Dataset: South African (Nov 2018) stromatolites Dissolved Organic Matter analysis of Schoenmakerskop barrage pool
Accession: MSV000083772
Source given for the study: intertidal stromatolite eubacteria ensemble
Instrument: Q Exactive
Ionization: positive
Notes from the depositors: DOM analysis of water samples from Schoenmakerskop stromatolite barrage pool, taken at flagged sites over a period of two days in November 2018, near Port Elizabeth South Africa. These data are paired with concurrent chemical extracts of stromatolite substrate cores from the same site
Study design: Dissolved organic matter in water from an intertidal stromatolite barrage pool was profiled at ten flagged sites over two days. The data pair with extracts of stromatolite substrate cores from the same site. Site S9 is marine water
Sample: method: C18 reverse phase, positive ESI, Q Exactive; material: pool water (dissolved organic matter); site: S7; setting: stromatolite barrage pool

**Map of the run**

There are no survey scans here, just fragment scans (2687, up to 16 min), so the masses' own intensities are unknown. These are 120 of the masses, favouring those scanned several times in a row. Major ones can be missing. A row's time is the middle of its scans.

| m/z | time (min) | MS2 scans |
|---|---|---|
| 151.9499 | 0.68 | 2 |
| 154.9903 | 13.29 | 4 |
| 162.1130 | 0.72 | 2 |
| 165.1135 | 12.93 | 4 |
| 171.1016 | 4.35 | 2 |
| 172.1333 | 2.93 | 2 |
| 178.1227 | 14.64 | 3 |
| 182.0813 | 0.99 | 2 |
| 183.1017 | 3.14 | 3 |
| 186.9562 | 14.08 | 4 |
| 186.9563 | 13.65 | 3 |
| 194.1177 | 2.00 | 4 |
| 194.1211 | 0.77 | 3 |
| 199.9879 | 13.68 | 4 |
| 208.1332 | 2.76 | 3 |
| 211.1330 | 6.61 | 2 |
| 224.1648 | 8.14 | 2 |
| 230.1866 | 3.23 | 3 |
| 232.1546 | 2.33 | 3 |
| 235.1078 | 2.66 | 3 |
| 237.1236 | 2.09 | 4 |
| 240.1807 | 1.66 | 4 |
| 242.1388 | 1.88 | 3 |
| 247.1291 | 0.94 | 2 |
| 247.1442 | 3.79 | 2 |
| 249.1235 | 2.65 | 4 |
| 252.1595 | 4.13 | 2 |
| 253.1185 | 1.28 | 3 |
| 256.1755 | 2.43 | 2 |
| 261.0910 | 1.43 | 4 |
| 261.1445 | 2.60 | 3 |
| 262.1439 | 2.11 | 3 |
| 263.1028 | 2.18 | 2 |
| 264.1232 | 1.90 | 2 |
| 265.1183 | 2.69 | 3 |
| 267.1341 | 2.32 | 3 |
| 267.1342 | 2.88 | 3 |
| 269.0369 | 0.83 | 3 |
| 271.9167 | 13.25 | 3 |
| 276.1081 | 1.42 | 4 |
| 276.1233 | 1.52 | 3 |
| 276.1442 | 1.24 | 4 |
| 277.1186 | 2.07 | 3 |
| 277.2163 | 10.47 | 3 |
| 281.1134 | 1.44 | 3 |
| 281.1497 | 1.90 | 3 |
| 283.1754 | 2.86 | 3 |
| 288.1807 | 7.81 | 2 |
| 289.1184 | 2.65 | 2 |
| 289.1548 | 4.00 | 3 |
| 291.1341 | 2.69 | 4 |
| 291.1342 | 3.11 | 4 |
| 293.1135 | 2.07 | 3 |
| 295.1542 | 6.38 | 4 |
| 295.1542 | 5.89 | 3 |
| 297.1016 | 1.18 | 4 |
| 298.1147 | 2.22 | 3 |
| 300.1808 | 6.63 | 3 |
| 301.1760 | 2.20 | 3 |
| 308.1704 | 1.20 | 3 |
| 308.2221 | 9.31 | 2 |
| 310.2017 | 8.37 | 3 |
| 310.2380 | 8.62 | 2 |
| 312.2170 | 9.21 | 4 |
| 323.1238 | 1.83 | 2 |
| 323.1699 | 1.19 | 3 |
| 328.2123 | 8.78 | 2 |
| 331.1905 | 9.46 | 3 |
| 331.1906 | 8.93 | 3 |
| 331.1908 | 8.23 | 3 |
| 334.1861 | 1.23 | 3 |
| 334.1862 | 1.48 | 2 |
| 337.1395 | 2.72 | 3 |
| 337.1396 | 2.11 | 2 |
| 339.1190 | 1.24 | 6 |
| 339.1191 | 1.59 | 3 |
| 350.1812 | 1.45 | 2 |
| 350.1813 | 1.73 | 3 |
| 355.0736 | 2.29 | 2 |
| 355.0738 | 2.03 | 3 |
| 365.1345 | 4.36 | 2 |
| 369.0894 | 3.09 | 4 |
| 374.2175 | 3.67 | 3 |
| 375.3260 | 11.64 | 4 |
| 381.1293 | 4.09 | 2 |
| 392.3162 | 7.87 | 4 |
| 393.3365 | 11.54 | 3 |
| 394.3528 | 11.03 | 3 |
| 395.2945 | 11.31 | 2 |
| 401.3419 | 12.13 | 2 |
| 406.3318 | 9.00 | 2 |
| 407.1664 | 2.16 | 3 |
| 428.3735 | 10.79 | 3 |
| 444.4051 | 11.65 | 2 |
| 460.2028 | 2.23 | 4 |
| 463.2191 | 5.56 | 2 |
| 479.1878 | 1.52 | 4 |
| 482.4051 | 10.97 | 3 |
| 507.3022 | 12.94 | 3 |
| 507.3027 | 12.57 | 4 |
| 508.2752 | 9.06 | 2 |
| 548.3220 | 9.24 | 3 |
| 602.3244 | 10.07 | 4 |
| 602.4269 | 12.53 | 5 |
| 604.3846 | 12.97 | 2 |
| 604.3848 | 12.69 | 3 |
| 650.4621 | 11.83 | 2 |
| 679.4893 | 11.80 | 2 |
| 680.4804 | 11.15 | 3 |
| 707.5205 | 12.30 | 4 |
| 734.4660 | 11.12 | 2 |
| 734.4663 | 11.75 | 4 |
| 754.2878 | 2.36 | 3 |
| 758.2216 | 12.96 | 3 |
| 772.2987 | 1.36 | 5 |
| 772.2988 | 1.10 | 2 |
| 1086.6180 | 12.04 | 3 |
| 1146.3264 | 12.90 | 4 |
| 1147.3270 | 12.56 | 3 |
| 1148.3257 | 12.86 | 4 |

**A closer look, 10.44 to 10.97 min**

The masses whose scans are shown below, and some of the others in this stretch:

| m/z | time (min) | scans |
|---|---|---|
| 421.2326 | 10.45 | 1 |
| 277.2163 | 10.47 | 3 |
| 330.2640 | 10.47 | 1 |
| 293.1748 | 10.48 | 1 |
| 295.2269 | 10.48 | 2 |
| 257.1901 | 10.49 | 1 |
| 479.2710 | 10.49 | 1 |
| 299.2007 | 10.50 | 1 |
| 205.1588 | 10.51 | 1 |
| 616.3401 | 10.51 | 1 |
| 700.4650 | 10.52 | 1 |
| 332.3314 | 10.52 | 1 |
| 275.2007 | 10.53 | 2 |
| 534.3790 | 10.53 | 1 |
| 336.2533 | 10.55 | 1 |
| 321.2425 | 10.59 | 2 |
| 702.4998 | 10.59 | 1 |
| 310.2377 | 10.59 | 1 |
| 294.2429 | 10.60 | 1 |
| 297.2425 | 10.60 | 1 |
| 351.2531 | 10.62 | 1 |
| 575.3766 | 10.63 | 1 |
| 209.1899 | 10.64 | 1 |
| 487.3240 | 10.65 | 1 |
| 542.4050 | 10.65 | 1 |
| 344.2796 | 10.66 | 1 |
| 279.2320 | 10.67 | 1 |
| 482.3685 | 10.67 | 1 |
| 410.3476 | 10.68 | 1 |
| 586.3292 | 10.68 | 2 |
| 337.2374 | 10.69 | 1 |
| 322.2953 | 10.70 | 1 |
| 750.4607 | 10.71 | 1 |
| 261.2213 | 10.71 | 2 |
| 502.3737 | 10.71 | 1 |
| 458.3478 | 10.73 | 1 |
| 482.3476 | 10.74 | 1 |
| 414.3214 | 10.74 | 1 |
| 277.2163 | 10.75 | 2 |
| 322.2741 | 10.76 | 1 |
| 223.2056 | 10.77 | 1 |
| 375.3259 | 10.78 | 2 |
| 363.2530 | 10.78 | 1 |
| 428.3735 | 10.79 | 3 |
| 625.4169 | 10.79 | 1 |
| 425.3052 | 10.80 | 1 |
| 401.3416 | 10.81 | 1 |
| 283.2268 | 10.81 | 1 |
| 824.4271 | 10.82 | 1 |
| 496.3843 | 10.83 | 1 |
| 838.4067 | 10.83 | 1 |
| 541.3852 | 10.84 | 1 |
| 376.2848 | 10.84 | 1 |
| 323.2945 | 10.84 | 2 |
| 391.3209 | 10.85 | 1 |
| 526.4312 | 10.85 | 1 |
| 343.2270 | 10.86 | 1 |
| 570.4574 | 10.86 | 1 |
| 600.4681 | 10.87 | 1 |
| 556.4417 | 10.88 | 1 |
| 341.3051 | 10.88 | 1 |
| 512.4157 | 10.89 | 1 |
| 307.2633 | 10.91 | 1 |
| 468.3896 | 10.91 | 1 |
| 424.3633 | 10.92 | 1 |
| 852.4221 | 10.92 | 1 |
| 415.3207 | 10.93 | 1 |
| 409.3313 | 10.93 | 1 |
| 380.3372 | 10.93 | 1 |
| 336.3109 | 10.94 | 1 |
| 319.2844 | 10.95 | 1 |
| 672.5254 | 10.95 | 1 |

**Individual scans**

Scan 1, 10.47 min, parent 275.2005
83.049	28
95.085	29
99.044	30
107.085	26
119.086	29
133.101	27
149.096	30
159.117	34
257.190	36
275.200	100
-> Ion formula C18H27O2+; adduct and structure open.
Assigned peaks:
- 275.200: C18H27O2+ (precursor)
- 257.190: C18H25O+
- 159.117: C12H15+
- 149.096: C10H13O+
- 119.086: C9H11+
- 107.085: C8H11+
- 99.044: C5H7O2+
- 95.085: C7H11+
- 83.049: C5H7O+

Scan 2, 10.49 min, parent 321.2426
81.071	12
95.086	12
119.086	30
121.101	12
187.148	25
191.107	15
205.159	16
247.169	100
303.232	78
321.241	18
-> Likely formula C20H32O3 ([M+H]+, ion C20H33O3+). Likely class: Prenol lipids.
Assigned peaks:
- 321.241: C20H33O3+ (precursor)
- 303.232: C20H31O2+
- 247.169: C16H23O2+
- 205.159: C14H21O+
- 191.107: C12H15O2+
- 187.148: C14H19+
- 119.086: C9H11+
- 95.086: C7H11+

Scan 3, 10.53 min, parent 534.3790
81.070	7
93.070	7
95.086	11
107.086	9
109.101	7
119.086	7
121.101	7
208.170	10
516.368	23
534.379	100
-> Ion formula C31H52NO6+; adduct and structure open.
Assigned peaks:
- 534.379: C31H52NO6+ (precursor)
- 516.368: C31H50NO5+
- 208.170: C13H22NO+
- 119.086: C9H11+
- 109.101: C8H13+
- 107.086: C8H11+
- 95.086: C7H11+
- 93.070: C7H9+
- 81.070: C6H9+

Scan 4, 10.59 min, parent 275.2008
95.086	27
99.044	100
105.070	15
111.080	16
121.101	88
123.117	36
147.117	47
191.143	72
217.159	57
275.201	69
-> Ion formula C18H27O2+; adduct and structure open.
Assigned peaks:
- 275.201: C18H27O2+ (precursor)
- 217.159: C15H21O+
- 191.143: C13H19O+
- 147.117: C11H15+
- 123.117: C9H15+
- 111.080: C7H11O+
- 105.070: C8H9+
- 99.044: C5H7O2+
- 95.086: C7H11+

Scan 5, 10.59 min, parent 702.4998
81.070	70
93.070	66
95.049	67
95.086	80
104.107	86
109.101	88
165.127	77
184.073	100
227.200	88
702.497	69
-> Low-mass fragments fit 165.127 C11H17O+, 109.101 C8H13+, 104.107 C5H14NO+, 95.086 C7H11+, 95.049 C6H7O+, 93.070 C7H9+, 81.070 C6H9+. Commonly read as 104.107 (choline), though other structures fit. No confident formula. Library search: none.

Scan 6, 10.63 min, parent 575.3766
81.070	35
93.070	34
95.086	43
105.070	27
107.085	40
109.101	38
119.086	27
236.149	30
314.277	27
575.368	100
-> Low-mass fragments fit 119.086 C9H11+, 109.101 C8H13+, 107.085 C8H11+, 105.070 C8H9+, 95.086 C7H11+, 93.070 C7H9+, 81.070 C6H9+. No confident formula. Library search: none.

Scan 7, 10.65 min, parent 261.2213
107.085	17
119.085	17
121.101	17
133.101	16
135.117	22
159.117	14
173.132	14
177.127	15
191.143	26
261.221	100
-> Ion formula C18H29O+; adduct and structure open.
Assigned peaks:
- 261.221: C18H29O+ (precursor)
- 191.143: C13H19O+
- 177.127: C12H17O+
- 173.132: C13H17+
- 159.117: C12H15+
- 135.117: C10H15+
- 119.085: C9H11+
- 107.085: C8H11+

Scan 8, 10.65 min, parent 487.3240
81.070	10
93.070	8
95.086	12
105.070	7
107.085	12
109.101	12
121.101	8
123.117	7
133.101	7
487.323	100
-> Tentatively CCCCCCCCCCCC(=O)OCCOCCOCCOCCOCCOCCO or a related isomer (C24H48O8, [M+Na]+). This ion alone may not settle the call.
Assigned peaks:
- 487.323: C24H48NaO8+ (precursor)
- 123.117: C9H15+
- 109.101: C8H13+
- 107.085: C8H11+
- 105.070: C8H9+
- 95.086: C7H11+
- 93.070: C7H9+
- 81.070: C6H9+

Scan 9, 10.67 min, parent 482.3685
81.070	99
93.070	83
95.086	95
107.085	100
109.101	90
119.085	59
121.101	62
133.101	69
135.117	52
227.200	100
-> Appears at about the same time as scan 8, and the two masses fit one molecule, C24H48O8, as [M+Na]+ there and [M+NH4]+ here. The ion is then C24H52NO8+.
Possible structures for C24H48O8 [M+NH4]+ (probability):
- CCCCCCCCCCCC(=O)OCCOCCOCCOCCOCCOCCO 0.44
- none of these 0.56
Assigned peaks:
- 227.200: C14H27O2+
- 135.117: C10H15+
- 119.085: C9H11+
- 109.101: C8H13+
- 107.085: C8H11+
- 95.086: C7H11+
- 93.070: C7H9+
- 81.070: C6H9+

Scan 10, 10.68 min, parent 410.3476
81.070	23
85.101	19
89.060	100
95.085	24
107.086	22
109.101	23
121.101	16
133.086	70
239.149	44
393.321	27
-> Tentatively 2-[2-[2-[2-(2-undecoxyethoxy)ethoxy]ethoxy]ethoxy]ethanol, CCCCCCCCCCCOCCOCCOCCOCCOCCO or a related isomer (C21H44O6, [M+NH4]+). Likely class: Organooxygen compounds. This scan alone may not settle the call.
Possible structures for C21H44O6 [M+NH4]+ (probability):
- 2-[2-[2-[2-(2-undecoxyethoxy)ethoxy]ethoxy]ethoxy]ethanol, CCCCCCCCCCCOCCOCCOCCOCCOCCO 0.37
- none of these 0.63
Assigned peaks:
- 393.321: C21H45O6+
- 239.149: C10H23O6+
- 109.101: C8H13+
- 107.086: C8H11+
- 95.085: C7H11+
- 85.101: C6H13+
- 81.070: C6H9+

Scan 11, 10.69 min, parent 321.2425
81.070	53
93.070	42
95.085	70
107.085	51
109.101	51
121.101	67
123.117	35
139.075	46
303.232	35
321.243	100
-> Ion formula C20H33O3+; adduct and structure open.
Assigned peaks:
- 321.243: C20H33O3+ (precursor)
- 303.232: C20H31O2+
- 139.075: C8H11O2+
- 123.117: C9H15+
- 109.101: C8H13+
- 107.085: C8H11+
- 95.085: C7H11+
- 93.070: C7H9+
- 81.070: C6H9+

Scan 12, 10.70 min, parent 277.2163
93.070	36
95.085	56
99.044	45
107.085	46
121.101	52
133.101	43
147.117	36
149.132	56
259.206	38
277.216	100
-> Ion formula C18H29O2+; adduct and structure open.
Assigned peaks:
- 277.216: C18H29O2+ (precursor)
- 259.206: C18H27O+
- 149.132: C11H17+
- 147.117: C11H15+
- 107.085: C8H11+
- 99.044: C5H7O2+
- 95.085: C7H11+
- 93.070: C7H9+

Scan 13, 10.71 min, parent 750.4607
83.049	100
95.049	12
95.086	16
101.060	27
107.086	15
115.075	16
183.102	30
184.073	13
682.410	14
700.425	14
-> Low-mass fragments fit 115.075 C6H11O2+, 107.086 C8H11+, 101.060 C5H9O2+, 95.086 C7H11+, 95.049 C6H7O+, 83.049 C5H7O+. No confident formula. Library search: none.

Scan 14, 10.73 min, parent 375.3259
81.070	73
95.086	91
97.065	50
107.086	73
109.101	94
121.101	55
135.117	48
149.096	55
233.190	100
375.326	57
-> Ion formula C25H43O2+; adduct and structure open.
Assigned peaks:
- 375.326: C25H43O2+ (precursor)
- 233.190: C16H25O+
- 149.096: C10H13O+
- 135.117: C10H15+
- 109.101: C8H13+
- 107.086: C8H11+
- 97.065: C6H9O+
- 95.086: C7H11+
- 81.070: C6H9+

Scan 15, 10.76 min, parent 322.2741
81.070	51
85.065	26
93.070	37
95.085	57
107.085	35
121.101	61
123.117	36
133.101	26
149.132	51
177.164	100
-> Likely formula C20H32O2 ([M+NH4]+, ion C20H36NO2+).
Assigned peaks:
- 177.164: C13H21+
- 149.132: C11H17+
- 123.117: C9H15+
- 107.085: C8H11+
- 95.085: C7H11+
- 93.070: C7H9+
- 85.065: C5H9O+
- 81.070: C6H9+

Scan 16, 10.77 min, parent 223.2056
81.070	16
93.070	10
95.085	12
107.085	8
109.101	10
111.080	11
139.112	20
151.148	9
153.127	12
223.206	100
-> Likely formula C15H26O ([M+H]+, ion C15H27O+).
Assigned peaks:
- 223.206: C15H27O+ (precursor)
- 153.127: C10H17O+
- 151.148: C11H19+
- 139.112: C9H15O+
- 111.080: C7H11O+
- 109.101: C8H13+
- 107.085: C8H11+
- 95.085: C7H11+
- 93.070: C7H9+
- 81.070: C6H9+

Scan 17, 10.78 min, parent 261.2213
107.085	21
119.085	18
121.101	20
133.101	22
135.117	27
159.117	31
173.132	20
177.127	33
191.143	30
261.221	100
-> Ion formula C18H29O+; adduct and structure open.
Assigned peaks:
- 261.221: C18H29O+ (precursor)
- 191.143: C13H19O+
- 177.127: C12H17O+
- 173.132: C13H17+
- 159.117: C12H15+
- 135.117: C10H15+
- 119.085: C9H11+
- 107.085: C8H11+

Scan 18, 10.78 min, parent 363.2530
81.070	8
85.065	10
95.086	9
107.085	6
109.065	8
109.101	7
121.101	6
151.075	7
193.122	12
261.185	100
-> Ion formula C22H35O4+; adduct and structure open.
Assigned peaks:
- 261.185: C17H25O2+
- 193.122: C12H17O2+
- 151.075: C9H11O2+
- 109.101: C8H13+
- 109.065: C7H9O+
- 107.085: C8H11+
- 95.086: C7H11+
- 85.065: C5H9O+
- 81.070: C6H9+

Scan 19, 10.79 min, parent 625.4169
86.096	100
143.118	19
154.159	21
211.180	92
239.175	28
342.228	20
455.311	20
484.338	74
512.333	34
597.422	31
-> Likely formula C32H56N4O8 ([M+H]+, ion C32H57N4O8+). Likely class: Peptidomimetics.
Assigned peaks:
- 597.422: C31H57N4O7+
- 512.333: C26H46N3O7+
- 484.338: C25H46N3O6+
- 455.311: C24H43N2O6+
- 342.228: C18H32NO5+
- 239.175: C13H23N2O2+
- 211.180: C12H23N2O+
- 154.159: C10H20N+
- 143.118: C7H15N2O+
- 86.096: C5H12N+

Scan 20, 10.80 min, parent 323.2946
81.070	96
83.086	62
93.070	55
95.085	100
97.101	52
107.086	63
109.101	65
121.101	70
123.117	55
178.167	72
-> Ion formula C21H39O2+; adduct and structure open.
Assigned peaks:
- 123.117: C9H15+
- 109.101: C8H13+
- 107.086: C8H11+
- 97.101: C7H13+
- 95.085: C7H11+
- 93.070: C7H9+
- 83.086: C6H11+
- 81.070: C6H9+

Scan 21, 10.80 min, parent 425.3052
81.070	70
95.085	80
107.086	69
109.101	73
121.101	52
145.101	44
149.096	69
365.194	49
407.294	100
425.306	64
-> Ion formula C28H41O3+; adduct and structure open.
Assigned peaks:
- 425.306: C28H41O3+ (precursor)
- 407.294: C28H39O2+
- 149.096: C10H13O+
- 109.101: C8H13+
- 107.086: C8H11+
- 95.085: C7H11+
- 81.070: C6H9+

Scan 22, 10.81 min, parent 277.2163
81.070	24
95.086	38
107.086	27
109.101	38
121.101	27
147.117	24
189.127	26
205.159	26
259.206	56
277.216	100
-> Ion formula C18H29O2+; adduct and structure open.
Assigned peaks:
- 277.216: C18H29O2+ (precursor)
- 259.206: C18H27O+
- 205.159: C14H21O+
- 189.127: C13H17O+
- 147.117: C11H15+
- 109.101: C8H13+
- 107.086: C8H11+
- 95.086: C7H11+
- 81.070: C6H9+

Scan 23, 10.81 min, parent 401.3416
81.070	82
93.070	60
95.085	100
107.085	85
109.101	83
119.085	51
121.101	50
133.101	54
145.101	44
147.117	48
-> Likely formula C27H44O2 ([M+H]+, ion C27H45O2+).
Possible structures for C27H44O2 [M+H]+ (probability):
- alfacalcidol, C=C1C(=CC=C2CCCC3(C)C2CCC3C(C)CCCC(C)C)CC(O)CC1O 0.39
- Calcidiol, C=C1CCC(O)CC1=CC=C1CCCC2(C)C1CCC2C(C)CCCC(C)(C)O 0.24
- CC(=O)OCC=C(C)CCC=C(C)CCC=C(C)CCC=C(C)CCC=C(C)C 0.07
- CC(=O)OC(C=C(C)CCC=C(C)C)CC=C(C)CCC=C(C)CCC=C(C)C 0.03
- 24-methylhexacosa-2,4,16-triyne-1,6-diol, CCC(C)CCCCCCC#CCCCCCCCCCC(O)C#CC#CCO 0.03
- none of these 0.24
Assigned peaks:
- 147.117: C11H15+
- 119.085: C9H11+
- 109.101: C8H13+
- 107.085: C8H11+
- 95.085: C7H11+
- 93.070: C7H9+
- 81.070: C6H9+

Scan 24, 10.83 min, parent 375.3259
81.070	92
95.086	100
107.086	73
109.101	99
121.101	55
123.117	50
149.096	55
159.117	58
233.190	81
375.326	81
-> Ion formula C25H43O2+; adduct and structure open.
Assigned peaks:
- 375.326: C25H43O2+ (precursor)
- 233.190: C16H25O+
- 159.117: C12H15+
- 149.096: C10H13O+
- 123.117: C9H15+
- 109.101: C8H13+
- 107.086: C8H11+
- 95.086: C7H11+
- 81.070: C6H9+

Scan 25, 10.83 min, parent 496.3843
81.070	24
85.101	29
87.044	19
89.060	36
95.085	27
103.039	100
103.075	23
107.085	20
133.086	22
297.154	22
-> Likely formula C25H50O8 ([M+NH4]+, ion C25H54NO8+).
Possible structures for C25H50O8 [M+NH4]+ (probability):
- CCCCCCCCCCCCCOCCOCCOCCOCCOCCOCC(=O)O 0.27
- none of these 0.73
Assigned peaks:
- 297.154: C12H25O8+
- 107.085: C8H11+
- 103.075: C5H11O2+
- 103.039: C4H7O3+
- 95.085: C7H11+
- 89.060: C4H9O2+
- 87.044: C4H7O2+
- 85.101: C6H13+
- 81.070: C6H9+

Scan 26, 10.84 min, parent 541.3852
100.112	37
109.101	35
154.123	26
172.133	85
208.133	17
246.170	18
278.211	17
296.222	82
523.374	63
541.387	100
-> Likely formula C29H52N2O7 ([M+H]+, ion C29H53N2O7+).
Assigned peaks:
- 541.387: C29H53N2O7+ (precursor)
- 523.374: C29H51N2O6+
- 296.222: C17H30NO3+
- 278.211: C17H28NO2+
- 246.170: C12H24NO4+
- 208.133: C12H18NO2+
- 172.133: C9H18NO2+
- 154.123: C9H16NO+
- 109.101: C8H13+
- 100.112: C6H14N+

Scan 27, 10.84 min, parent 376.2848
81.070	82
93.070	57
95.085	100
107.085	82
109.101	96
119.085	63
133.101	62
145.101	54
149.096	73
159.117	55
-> Ion formula C23H38NO3+; adduct and structure open.
Assigned peaks:
- 159.117: C12H15+
- 149.096: C10H13O+
- 119.085: C9H11+
- 109.101: C8H13+
- 107.085: C8H11+
- 95.085: C7H11+
- 93.070: C7H9+
- 81.070: C6H9+

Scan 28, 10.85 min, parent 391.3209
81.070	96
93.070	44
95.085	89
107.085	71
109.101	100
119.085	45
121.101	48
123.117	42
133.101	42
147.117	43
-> Ion formula C25H43O3+; adduct and structure open.
Assigned peaks:
- 147.117: C11H15+
- 123.117: C9H15+
- 119.085: C9H11+
- 109.101: C8H13+
- 107.085: C8H11+
- 95.085: C7H11+
- 93.070: C7H9+
- 81.070: C6H9+

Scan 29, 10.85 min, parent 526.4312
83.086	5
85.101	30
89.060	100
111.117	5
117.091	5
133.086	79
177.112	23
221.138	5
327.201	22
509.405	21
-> Likely formula C27H56O8 ([M+NH4]+, ion C27H60NO8+). Likely class: Organooxygen compounds.
Possible structures for C27H56O8 [M+NH4]+ (probability):
- CCCCCCCCCCCCCOCCOCCOCCOCCOCCOCCOCCO 0.19
- CCCCCCCCCCCC(C)OCCOCCOCCOCCOCCOCCOCCO (in silico) 0.10
- none of these 0.71
Assigned peaks:
- 509.405: C27H57O8+
- 327.201: C14H31O8+
- 117.091: C6H13O2+
- 111.117: C8H15+
- 85.101: C6H13+
- 83.086: C6H11+

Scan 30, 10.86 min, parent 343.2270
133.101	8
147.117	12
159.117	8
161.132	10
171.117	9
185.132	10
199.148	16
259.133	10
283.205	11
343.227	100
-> Ion formula C22H31O3+; adduct and structure open.
Assigned peaks:
- 343.227: C22H31O3+ (precursor)
- 283.205: C20H27O+
- 259.133: C16H19O3+
- 199.148: C15H19+
- 185.132: C14H17+
- 171.117: C13H15+
- 161.132: C12H17+
- 159.117: C12H15+
- 147.117: C11H15+

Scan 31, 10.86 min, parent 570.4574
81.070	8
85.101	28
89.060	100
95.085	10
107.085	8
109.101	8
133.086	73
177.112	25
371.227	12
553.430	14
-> Likely formula C29H60O9 ([M+NH4]+, ion C29H64NO9+).
Assigned peaks:
- 553.430: C29H61O9+
- 371.227: C16H35O9+
- 177.112: C8H17O4+
- 109.101: C8H13+
- 107.085: C8H11+
- 95.085: C7H11+
- 89.060: C4H9O2+
- 85.101: C6H13+
- 81.070: C6H9+

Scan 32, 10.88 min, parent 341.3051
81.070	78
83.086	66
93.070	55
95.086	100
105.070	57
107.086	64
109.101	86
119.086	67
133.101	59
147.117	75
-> Ion formula probably C21H41O3+.
Assigned peaks:
- 147.117: C11H15+
- 119.086: C9H11+
- 109.101: C8H13+
- 107.086: C8H11+
- 105.070: C8H9+
- 95.086: C7H11+
- 93.070: C7H9+
- 83.086: C6H11+
- 81.070: C6H9+

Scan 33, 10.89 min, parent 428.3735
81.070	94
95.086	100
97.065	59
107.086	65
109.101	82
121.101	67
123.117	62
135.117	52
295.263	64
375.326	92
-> Ion formula probably C25H50NO4+.
Assigned peaks:
- 375.326: C25H43O2+
- 295.263: C19H35O2+
- 135.117: C10H15+
- 123.117: C9H15+
- 109.101: C8H13+
- 107.086: C8H11+
- 97.065: C6H9O+
- 95.086: C7H11+
- 81.070: C6H9+

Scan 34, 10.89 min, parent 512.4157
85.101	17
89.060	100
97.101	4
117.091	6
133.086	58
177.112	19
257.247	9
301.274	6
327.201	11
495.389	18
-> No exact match. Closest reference: Polidocanol, CCCCCCCCCCCCOCCOCCOCCOCCOCCOCCOCCOCCOCCO ([M+NH4]+ 600.4681), shifted by -88.0524 (-C4H8O2). Formula C26H54O8, [M+NH4]+. The formula is firmer than the structure.
Assigned peaks:
- 495.389: C26H55O8+
- 327.201: C14H31O8+
- 257.247: C16H33O2+
- 177.112: C8H17O4+
- 117.091: C6H13O2+
- 97.101: C7H13+
- 89.060: C4H9O2+
- 85.101: C6H13+

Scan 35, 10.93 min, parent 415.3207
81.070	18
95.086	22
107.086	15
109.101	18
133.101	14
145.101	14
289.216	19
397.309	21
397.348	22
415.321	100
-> Ion formula C27H43O3+; adduct and structure open.
Assigned peaks:
- 415.321: C27H43O3+ (precursor)
- 397.309: C27H41O2+
- 289.216: C19H29O2+
- 109.101: C8H13+
- 107.086: C8H11+
- 95.086: C7H11+
- 81.070: C6H9+

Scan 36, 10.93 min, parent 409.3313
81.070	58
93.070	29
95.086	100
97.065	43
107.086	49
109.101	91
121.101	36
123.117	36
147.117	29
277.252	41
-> Ion formula C25H45O4+; adduct and structure open.
Assigned peaks:
- 277.252: C19H33O+
- 147.117: C11H15+
- 123.117: C9H15+
- 109.101: C8H13+
- 107.086: C8H11+
- 97.065: C6H9O+
- 95.086: C7H11+
- 93.070: C7H9+
- 81.070: C6H9+

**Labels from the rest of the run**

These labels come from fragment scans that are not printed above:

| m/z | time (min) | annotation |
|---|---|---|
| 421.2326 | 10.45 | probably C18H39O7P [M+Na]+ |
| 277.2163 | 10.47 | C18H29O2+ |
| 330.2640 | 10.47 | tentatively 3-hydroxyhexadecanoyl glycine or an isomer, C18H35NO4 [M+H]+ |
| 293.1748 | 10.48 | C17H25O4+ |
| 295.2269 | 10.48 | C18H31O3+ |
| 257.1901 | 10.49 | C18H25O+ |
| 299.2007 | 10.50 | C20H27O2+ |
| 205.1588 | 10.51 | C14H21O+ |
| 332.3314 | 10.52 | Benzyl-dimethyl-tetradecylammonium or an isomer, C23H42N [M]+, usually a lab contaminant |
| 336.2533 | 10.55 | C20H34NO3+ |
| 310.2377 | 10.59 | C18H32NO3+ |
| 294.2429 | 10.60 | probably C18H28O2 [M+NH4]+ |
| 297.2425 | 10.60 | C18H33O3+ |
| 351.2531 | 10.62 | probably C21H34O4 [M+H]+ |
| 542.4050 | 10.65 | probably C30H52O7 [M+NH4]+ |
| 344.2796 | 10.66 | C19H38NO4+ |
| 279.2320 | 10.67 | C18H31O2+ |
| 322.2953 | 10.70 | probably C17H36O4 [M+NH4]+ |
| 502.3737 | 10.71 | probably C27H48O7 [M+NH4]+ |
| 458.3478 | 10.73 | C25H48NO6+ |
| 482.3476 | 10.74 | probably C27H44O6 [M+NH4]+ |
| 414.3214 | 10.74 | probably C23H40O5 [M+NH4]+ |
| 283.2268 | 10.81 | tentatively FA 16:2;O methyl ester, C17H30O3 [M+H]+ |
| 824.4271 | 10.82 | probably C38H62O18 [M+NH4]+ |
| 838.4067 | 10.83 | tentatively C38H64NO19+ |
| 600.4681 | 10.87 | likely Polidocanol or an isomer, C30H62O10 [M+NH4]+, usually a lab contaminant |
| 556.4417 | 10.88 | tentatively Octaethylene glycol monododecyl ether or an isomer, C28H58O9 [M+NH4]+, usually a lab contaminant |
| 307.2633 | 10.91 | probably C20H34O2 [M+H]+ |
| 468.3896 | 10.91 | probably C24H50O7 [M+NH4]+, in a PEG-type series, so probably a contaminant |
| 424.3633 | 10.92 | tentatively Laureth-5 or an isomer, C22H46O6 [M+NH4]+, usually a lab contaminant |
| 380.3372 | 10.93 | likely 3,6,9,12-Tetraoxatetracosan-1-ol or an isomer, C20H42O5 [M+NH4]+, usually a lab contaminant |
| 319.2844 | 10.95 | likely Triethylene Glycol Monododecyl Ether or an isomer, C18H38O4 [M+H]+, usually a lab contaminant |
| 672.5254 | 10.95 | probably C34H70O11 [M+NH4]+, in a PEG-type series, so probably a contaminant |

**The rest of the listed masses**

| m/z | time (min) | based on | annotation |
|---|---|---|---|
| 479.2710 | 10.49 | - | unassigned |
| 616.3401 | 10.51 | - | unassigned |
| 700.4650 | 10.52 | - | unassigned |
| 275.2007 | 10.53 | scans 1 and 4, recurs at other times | C18H27O2+ (perhaps background, or a peak's tail) |
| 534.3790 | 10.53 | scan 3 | C31H52NO6+ |
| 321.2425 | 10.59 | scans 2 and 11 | probably C20H32O3 [M+H]+ |
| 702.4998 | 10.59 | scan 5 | unassigned |
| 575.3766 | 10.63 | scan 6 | unassigned |
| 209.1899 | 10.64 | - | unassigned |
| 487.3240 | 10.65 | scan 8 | tentatively CCCCCCCCCCCC(=O)OCCOCCOCCOCCOCCOCCO or an isomer, C24H48O8 [M+Na]+, usually a lab contaminant |
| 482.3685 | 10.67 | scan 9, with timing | probably [M+NH4]+ of the molecule that gives 487.3240 (tentatively CCCCCCCCCCCC(=O)OCCOCCOCCOCCOCCOCCO or an isomer), usually a lab contaminant |
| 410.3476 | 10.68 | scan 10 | tentatively 2-[2-[2-[2-(2-undecoxyethoxy)ethoxy]ethoxy]ethoxy]ethanol or an isomer, C21H44O6 [M+NH4]+, usually a lab contaminant |
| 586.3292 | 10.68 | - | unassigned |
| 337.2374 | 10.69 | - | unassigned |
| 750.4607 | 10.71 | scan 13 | unassigned |
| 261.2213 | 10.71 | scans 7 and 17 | C18H29O+ |
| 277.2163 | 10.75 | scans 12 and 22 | C18H29O2+ |
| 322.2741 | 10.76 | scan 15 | probably C20H32O2 [M+NH4]+ |
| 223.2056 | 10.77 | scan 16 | probably C15H26O [M+H]+ |
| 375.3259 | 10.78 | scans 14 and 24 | C25H43O2+ |
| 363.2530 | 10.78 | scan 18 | C22H35O4+ |
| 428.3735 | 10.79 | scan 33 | tentatively C25H50NO4+ |
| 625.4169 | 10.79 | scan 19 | probably C32H56N4O8 [M+H]+ |
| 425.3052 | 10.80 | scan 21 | C28H41O3+ |
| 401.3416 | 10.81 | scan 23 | probably C27H44O2 [M+H]+ |
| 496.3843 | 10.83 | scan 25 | probably C25H50O8 [M+NH4]+ |
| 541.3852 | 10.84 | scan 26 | probably C29H52N2O7 [M+H]+ |
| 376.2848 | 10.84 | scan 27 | C23H38NO3+ |
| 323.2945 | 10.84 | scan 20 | C21H39O2+ |
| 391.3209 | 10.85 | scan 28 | C25H43O3+ |
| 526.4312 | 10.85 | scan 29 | probably C27H56O8 [M+NH4]+, in a PEG-type series, so probably a contaminant |
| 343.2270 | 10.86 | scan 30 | C22H31O3+ |
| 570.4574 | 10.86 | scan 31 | probably C29H60O9 [M+NH4]+, in a PEG-type series, so probably a contaminant |
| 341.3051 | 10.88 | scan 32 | tentatively C21H41O3+ |
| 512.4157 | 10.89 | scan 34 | probably C26H54O8 [M+NH4]+, in a PEG-type series, so probably a contaminant |
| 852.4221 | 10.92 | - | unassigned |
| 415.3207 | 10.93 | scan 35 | C27H43O3+ |
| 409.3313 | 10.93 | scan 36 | C25H45O4+ |
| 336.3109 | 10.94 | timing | probably [M+NH4]+ of the molecule that gives 319.2844 (likely Triethylene Glycol Monododecyl Ether or an isomer), usually a lab contaminant |

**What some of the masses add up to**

- At 10.65 min, 2 masses probably come from one molecule, tentatively CCCCCCCCCCCC(=O)OCCOCCOCCOCCOCCOCCO or an isomer (C24H48O8), usually a lab contaminant: 487.3240 [M+Na]+ and 482.3685 [M+NH4]+.
- At 10.95 min, 2 masses probably come from one molecule, likely Triethylene Glycol Monododecyl Ether or an isomer (C18H38O4), usually a lab contaminant: 319.2844 [M+H]+ and 336.3109 [M+NH4]+.